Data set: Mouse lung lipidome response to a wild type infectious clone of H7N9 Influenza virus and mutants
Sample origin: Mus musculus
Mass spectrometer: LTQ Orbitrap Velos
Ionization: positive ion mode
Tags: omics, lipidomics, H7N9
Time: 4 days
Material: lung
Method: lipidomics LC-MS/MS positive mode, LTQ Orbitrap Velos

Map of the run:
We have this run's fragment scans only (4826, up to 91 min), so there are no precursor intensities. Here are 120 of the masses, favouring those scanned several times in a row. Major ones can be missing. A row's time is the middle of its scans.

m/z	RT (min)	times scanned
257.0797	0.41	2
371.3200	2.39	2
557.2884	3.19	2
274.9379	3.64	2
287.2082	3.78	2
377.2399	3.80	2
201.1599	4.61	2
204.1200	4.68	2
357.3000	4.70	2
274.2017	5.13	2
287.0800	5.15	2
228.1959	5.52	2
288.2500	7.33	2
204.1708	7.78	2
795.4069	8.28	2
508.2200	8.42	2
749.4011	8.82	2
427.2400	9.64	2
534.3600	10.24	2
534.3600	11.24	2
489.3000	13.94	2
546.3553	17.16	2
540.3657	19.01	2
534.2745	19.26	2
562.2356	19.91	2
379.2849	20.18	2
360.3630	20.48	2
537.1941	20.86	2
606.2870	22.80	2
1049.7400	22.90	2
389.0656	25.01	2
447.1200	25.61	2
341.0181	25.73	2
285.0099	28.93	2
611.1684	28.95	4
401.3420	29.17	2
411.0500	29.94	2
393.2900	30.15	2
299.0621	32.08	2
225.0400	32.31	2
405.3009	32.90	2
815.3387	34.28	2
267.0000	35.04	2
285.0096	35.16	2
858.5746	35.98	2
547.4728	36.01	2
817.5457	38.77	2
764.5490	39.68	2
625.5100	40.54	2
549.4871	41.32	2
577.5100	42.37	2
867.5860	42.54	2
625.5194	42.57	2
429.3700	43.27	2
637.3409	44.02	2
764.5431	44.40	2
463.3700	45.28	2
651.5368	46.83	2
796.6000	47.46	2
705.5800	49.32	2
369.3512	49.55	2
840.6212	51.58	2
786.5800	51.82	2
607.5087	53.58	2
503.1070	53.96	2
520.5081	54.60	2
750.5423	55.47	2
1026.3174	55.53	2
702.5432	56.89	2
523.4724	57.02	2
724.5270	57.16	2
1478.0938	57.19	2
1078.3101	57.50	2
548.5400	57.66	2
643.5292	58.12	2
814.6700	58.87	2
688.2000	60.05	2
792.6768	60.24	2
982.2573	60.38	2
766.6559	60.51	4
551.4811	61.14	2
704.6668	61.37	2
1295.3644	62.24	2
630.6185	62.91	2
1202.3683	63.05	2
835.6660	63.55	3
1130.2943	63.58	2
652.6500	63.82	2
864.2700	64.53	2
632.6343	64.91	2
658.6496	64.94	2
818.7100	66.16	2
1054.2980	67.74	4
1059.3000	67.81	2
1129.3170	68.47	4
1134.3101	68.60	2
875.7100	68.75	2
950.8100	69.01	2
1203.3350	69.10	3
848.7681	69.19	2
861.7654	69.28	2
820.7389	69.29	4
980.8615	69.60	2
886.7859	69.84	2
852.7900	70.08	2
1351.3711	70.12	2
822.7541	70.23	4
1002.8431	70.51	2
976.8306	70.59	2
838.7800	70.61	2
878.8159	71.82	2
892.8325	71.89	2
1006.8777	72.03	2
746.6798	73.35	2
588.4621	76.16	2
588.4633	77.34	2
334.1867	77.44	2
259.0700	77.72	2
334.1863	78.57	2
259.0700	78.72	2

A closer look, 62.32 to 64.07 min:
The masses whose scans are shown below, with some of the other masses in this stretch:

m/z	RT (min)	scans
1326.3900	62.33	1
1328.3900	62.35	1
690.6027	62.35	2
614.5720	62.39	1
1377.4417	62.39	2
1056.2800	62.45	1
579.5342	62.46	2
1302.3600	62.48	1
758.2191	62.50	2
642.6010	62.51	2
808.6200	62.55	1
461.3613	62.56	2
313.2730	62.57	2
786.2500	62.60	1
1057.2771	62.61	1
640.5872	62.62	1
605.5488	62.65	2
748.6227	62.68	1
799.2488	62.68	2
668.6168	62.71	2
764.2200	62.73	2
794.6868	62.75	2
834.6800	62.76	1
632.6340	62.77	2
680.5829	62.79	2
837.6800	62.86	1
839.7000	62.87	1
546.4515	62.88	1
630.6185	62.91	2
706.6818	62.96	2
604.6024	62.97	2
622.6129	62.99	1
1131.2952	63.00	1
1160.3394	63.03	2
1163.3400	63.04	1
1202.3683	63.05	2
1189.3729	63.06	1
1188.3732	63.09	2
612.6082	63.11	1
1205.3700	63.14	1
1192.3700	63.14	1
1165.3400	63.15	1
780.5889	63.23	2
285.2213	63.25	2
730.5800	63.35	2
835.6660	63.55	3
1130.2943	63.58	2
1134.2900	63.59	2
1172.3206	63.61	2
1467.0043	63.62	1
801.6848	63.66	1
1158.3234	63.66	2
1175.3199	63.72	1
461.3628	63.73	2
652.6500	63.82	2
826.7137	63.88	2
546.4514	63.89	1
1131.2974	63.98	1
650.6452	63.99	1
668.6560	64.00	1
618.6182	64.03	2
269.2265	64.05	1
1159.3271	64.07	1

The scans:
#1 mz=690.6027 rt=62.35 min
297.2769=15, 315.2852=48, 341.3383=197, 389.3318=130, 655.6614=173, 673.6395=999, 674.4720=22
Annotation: Composition C43H80NO5+; not identified further. A better scan would help confirm this. Some main peaks are unassigned, so the spectrum may be mixed.

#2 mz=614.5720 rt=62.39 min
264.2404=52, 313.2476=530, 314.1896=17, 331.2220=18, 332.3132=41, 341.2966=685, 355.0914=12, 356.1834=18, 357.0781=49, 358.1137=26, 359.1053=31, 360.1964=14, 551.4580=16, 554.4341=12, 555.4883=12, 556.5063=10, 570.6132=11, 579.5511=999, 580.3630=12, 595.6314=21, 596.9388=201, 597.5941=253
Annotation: Best ion formula, uncertain: C37H76NO5+. Some main peaks are unassigned, so the spectrum may be mixed.

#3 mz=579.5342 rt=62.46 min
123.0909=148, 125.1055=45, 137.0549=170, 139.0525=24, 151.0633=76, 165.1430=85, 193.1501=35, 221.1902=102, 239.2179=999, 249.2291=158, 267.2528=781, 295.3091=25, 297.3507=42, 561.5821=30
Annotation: Composition C37H71O4+; not identified further. A better scan would help confirm this.

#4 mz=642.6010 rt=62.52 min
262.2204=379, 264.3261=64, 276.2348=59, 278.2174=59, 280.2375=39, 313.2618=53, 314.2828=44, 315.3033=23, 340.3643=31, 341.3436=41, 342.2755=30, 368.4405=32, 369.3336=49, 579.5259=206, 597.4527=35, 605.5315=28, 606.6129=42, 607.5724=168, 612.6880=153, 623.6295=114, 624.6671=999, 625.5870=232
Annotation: Best ion formula, uncertain: C39H80NO5+. A better scan would help confirm this. Some main peaks are unassigned, so the spectrum may be mixed.

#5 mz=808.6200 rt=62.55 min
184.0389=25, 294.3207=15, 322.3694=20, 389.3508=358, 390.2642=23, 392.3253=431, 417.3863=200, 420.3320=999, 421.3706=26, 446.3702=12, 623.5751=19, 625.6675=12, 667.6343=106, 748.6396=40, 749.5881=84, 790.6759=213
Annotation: Best ion formula, uncertain: C47H87NO7P+. A better scan would help confirm this.

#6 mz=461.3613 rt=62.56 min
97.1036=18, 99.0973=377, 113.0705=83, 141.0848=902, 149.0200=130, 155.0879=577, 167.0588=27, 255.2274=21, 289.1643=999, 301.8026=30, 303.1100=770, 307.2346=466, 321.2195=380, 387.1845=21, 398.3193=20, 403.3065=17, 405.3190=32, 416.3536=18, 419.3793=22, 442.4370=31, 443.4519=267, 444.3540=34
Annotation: Best ion formula, uncertain: C29H49O4+. A better scan would help confirm this. Some main peaks are unassigned, so the spectrum may be mixed.

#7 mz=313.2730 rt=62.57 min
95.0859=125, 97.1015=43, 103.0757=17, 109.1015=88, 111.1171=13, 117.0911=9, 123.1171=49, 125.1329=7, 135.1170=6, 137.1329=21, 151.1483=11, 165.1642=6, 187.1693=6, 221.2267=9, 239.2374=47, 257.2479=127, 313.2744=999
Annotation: Probably MG 16:0, C19H38O4, as [M+H-H2O]+. (p = 0.74).
Peak assignments:
- 95.0859 C7H11+
- 97.1015 C7H13+
- 103.0757 C5H11O2+
- 109.1015 C8H13+
- 111.1171 C8H15+
- 117.0911 C6H13O2+
- 123.1171 C9H15+
- 125.1329 C9H17+
- 135.1170 C10H15+
- 137.1329 C10H17+
- 151.1483 C11H19+
- 165.1642 C12H21+
- 187.1693 C11H23O2+
- 221.2267 C16H29+ loss of C3H8O3
- 239.2374 C16H31O+ loss of C3H6O2
- 257.2479 C16H33O2+ loss of C3H4O
- 313.2744 C19H37O3+ precursor

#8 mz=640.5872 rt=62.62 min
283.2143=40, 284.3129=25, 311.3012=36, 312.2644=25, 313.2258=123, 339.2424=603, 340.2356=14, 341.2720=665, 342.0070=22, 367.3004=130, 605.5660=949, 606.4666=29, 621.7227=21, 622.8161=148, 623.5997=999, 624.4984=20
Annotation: Composition C39H78NO5+; not identified further. A better scan would help confirm this. Some main peaks are unassigned, so the spectrum may be mixed.

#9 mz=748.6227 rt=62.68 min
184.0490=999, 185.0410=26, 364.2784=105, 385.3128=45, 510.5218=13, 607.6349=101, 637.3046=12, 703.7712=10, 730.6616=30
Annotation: Likely formula C42H86NO7P ([M+H]+, ion C42H87NO7P+). A better scan would help confirm this. (p = 0.80)

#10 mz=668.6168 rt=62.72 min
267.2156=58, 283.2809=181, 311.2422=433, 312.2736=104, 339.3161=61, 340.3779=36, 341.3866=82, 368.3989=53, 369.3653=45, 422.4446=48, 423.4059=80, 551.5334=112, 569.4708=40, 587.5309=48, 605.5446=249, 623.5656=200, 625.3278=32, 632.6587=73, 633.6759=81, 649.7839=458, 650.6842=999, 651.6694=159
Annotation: Best ion formula, uncertain: C41H82NO5+. A better scan would help confirm this. Some main peaks are unassigned, so the spectrum may be mixed.

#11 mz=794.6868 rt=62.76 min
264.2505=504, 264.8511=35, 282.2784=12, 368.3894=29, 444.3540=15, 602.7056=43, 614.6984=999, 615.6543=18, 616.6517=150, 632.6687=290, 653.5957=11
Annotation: Composition C48H92NO7+; not identified further. A better scan would help confirm this.

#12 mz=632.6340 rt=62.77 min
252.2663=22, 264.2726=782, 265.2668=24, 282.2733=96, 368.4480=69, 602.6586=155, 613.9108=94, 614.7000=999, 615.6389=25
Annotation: Composition C42H82NO2+; not identified further. A better scan would help confirm this. Some main peaks are unassigned, so the spectrum may be mixed.

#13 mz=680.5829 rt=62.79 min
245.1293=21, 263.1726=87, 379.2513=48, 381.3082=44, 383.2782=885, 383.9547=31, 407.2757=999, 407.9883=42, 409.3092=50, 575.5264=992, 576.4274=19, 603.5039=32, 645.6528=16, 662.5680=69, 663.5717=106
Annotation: Best ion formula, uncertain: C41H78NO6+. (p = 0.89).
Peak assignments:
- 383.2782 C22H39O5+
- 575.5264 C34H71O6+

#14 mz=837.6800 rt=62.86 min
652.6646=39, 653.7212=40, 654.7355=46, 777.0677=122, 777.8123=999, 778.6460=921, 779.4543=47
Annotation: Best ion formula, uncertain: C47H95N2NaO6P+. A better scan would help confirm this.

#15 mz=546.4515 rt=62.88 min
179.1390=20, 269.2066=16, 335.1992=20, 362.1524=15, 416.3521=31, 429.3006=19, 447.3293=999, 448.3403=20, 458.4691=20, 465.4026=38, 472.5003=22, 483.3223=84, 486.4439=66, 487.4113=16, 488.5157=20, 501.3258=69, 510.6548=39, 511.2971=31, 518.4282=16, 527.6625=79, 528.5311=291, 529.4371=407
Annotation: Best ion formula, uncertain: C34H60NO4+. A better scan would help confirm this. Some main peaks are unassigned, so the spectrum may be mixed.

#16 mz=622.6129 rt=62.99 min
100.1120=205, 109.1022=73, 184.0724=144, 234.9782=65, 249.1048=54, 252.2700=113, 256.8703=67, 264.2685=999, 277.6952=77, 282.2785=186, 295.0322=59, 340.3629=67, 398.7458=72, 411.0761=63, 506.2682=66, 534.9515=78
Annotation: Lipid: Cer 18:1;O2/22:0 (C40H79NO3, [M+H]+).
Peak assignments:
- 100.1120 C6H14N+
- 109.1022 C8H13+
- 252.2700 C17H34N+
- 264.2685 C18H34N+
- 282.2785 C18H36NO+

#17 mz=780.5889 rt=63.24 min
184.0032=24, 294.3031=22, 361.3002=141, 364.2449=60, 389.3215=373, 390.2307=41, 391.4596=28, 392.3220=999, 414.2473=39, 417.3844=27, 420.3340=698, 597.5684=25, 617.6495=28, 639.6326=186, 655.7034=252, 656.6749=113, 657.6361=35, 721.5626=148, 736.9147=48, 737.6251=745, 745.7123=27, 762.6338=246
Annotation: Best ion formula, uncertain: C45H83NO7P+. A better scan would help confirm this.

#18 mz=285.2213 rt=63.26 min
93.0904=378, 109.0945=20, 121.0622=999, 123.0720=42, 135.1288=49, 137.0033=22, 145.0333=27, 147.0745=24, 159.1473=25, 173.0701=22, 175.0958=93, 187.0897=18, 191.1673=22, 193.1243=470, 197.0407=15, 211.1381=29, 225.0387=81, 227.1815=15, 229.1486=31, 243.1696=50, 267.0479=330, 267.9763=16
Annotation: Composition C20H29O+; not identified further. A better scan would help confirm this. Some main peaks are unassigned, so the spectrum may be mixed.

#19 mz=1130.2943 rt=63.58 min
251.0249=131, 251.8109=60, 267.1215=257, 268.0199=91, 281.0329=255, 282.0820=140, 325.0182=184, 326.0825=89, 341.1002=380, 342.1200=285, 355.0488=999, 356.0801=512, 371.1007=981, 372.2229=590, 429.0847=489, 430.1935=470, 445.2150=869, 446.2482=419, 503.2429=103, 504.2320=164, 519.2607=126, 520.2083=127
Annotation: Likely siloxane background ion. A better scan would help confirm this. (p = 0.93)

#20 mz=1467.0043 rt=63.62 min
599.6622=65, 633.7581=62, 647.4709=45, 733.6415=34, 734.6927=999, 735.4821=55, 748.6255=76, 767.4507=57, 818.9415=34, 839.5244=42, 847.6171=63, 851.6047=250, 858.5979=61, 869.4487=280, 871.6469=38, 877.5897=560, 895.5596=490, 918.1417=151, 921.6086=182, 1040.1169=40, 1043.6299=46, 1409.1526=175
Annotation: Best ion formula, uncertain: C81H146NO17P2+. Some main peaks are unassigned, so the spectrum may be mixed.

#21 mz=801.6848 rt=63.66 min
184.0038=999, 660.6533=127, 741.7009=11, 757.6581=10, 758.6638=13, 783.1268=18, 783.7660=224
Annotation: Best ion formula, uncertain: C46H94N2O6P+.

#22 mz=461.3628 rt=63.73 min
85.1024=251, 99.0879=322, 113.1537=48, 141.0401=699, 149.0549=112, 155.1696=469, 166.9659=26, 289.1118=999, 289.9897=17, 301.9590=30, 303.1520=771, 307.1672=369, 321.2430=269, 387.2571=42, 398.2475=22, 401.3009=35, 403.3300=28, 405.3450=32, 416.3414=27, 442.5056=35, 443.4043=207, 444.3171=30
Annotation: Composition C29H49O4+; not identified further. A better scan would help confirm this. Some main peaks are unassigned, so the spectrum may be mixed.

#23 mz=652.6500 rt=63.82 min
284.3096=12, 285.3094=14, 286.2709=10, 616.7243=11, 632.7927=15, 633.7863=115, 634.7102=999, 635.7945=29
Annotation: Likely inorganic or metal-containing ion. (p = 0.80)

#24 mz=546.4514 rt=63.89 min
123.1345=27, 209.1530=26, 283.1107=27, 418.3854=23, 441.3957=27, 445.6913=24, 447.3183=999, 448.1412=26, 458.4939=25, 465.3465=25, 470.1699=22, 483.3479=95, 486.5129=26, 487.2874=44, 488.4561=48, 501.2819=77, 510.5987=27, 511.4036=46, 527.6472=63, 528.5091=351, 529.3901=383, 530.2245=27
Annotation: Composition C34H60NO4+; not identified further. A better scan would help confirm this. Some main peaks are unassigned, so the spectrum may be mixed.

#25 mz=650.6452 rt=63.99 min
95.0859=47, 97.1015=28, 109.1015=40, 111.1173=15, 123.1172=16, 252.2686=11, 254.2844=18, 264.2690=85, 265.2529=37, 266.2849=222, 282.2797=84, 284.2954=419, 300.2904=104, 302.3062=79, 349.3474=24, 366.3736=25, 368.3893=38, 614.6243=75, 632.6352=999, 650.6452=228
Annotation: Composition C42H84NO3+; not identified further. (p = 1.00). Likely class: Sphingolipids.
Peak assignments:
- 95.0859 C7H11+
- 109.1015 C8H13+
- 264.2690 C18H34N+
- 266.2849 C18H36N+
- 282.2797 C18H36NO+
- 284.2954 C18H38NO+
- 300.2904 C18H38NO2+
- 302.3062 C18H40NO2+
- 614.6243 C42H80NO+ loss of 2 H2O
- 632.6352 C42H82NO2+ loss of H2O
- 650.6452 C42H84NO3+ precursor

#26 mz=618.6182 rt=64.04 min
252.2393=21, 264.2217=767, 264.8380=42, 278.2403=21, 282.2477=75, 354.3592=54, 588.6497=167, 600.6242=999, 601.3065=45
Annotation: Composition C41H80NO2+; not identified further. A better scan would help confirm this. Some main peaks are unassigned, so the spectrum may be mixed.

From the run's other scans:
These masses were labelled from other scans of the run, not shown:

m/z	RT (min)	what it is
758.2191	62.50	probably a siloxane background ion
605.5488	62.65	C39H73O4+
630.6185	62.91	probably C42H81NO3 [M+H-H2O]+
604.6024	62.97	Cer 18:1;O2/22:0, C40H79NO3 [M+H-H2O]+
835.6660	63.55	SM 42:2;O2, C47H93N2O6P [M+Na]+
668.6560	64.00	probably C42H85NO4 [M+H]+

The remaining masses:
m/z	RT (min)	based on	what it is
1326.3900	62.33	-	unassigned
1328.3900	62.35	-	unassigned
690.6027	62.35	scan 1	probably C43H80NO5+ (the spectrum may be mixed)
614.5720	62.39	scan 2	tentatively C37H76NO5+ (the spectrum may be mixed)
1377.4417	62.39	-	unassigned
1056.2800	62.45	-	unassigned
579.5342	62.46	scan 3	probably C37H71O4+
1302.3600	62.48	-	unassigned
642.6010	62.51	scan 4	tentatively C39H80NO5+ (the spectrum may be mixed)
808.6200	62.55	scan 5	tentatively C47H87NO7P+
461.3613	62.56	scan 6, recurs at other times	tentatively C29H49O4+ (the spectrum may be mixed) (perhaps background, or a peak's tail)
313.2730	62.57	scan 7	likely MG 16:0, C19H38O4 [M+H-H2O]+
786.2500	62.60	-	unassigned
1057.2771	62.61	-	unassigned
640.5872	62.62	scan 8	probably C39H78NO5+ (the spectrum may be mixed)
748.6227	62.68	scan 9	probably C42H86NO7P [M+H]+
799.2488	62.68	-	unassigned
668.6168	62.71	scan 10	tentatively C41H82NO5+ (the spectrum may be mixed)
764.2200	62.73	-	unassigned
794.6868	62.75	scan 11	probably C48H92NO7+
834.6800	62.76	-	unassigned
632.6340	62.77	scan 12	probably C42H82NO2+ (the spectrum may be mixed)
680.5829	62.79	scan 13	tentatively C41H78NO6+
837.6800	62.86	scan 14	tentatively C47H95N2NaO6P+
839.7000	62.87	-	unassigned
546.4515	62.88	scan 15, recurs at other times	tentatively C34H60NO4+ (the spectrum may be mixed) (perhaps background, or a peak's tail)
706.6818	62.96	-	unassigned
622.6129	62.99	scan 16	Cer 18:1;O2/22:0, C40H79NO3 [M+H]+
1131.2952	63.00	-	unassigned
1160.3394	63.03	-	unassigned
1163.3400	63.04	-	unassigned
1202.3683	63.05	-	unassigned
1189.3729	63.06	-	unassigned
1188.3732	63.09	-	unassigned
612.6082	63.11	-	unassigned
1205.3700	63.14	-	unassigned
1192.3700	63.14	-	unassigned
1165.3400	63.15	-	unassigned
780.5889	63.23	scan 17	tentatively C45H83NO7P+
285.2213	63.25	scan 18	probably C20H29O+ (the spectrum may be mixed)
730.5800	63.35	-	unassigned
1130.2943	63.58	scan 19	probably a siloxane background ion
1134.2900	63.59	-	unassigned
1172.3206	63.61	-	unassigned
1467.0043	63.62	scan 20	tentatively C81H146NO17P2+ (the spectrum may be mixed)
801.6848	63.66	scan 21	tentatively C46H94N2O6P+
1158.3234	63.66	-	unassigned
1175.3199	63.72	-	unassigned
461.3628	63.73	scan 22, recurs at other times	probably C29H49O4+ (the spectrum may be mixed) (perhaps background, or a peak's tail)
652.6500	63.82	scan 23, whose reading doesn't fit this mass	unassigned
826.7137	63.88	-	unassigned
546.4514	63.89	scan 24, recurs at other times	probably C34H60NO4+ (the spectrum may be mixed) (perhaps background, or a peak's tail)
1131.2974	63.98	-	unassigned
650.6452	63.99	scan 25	C42H84NO3+
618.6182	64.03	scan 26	probably C41H80NO2+ (the spectrum may be mixed)
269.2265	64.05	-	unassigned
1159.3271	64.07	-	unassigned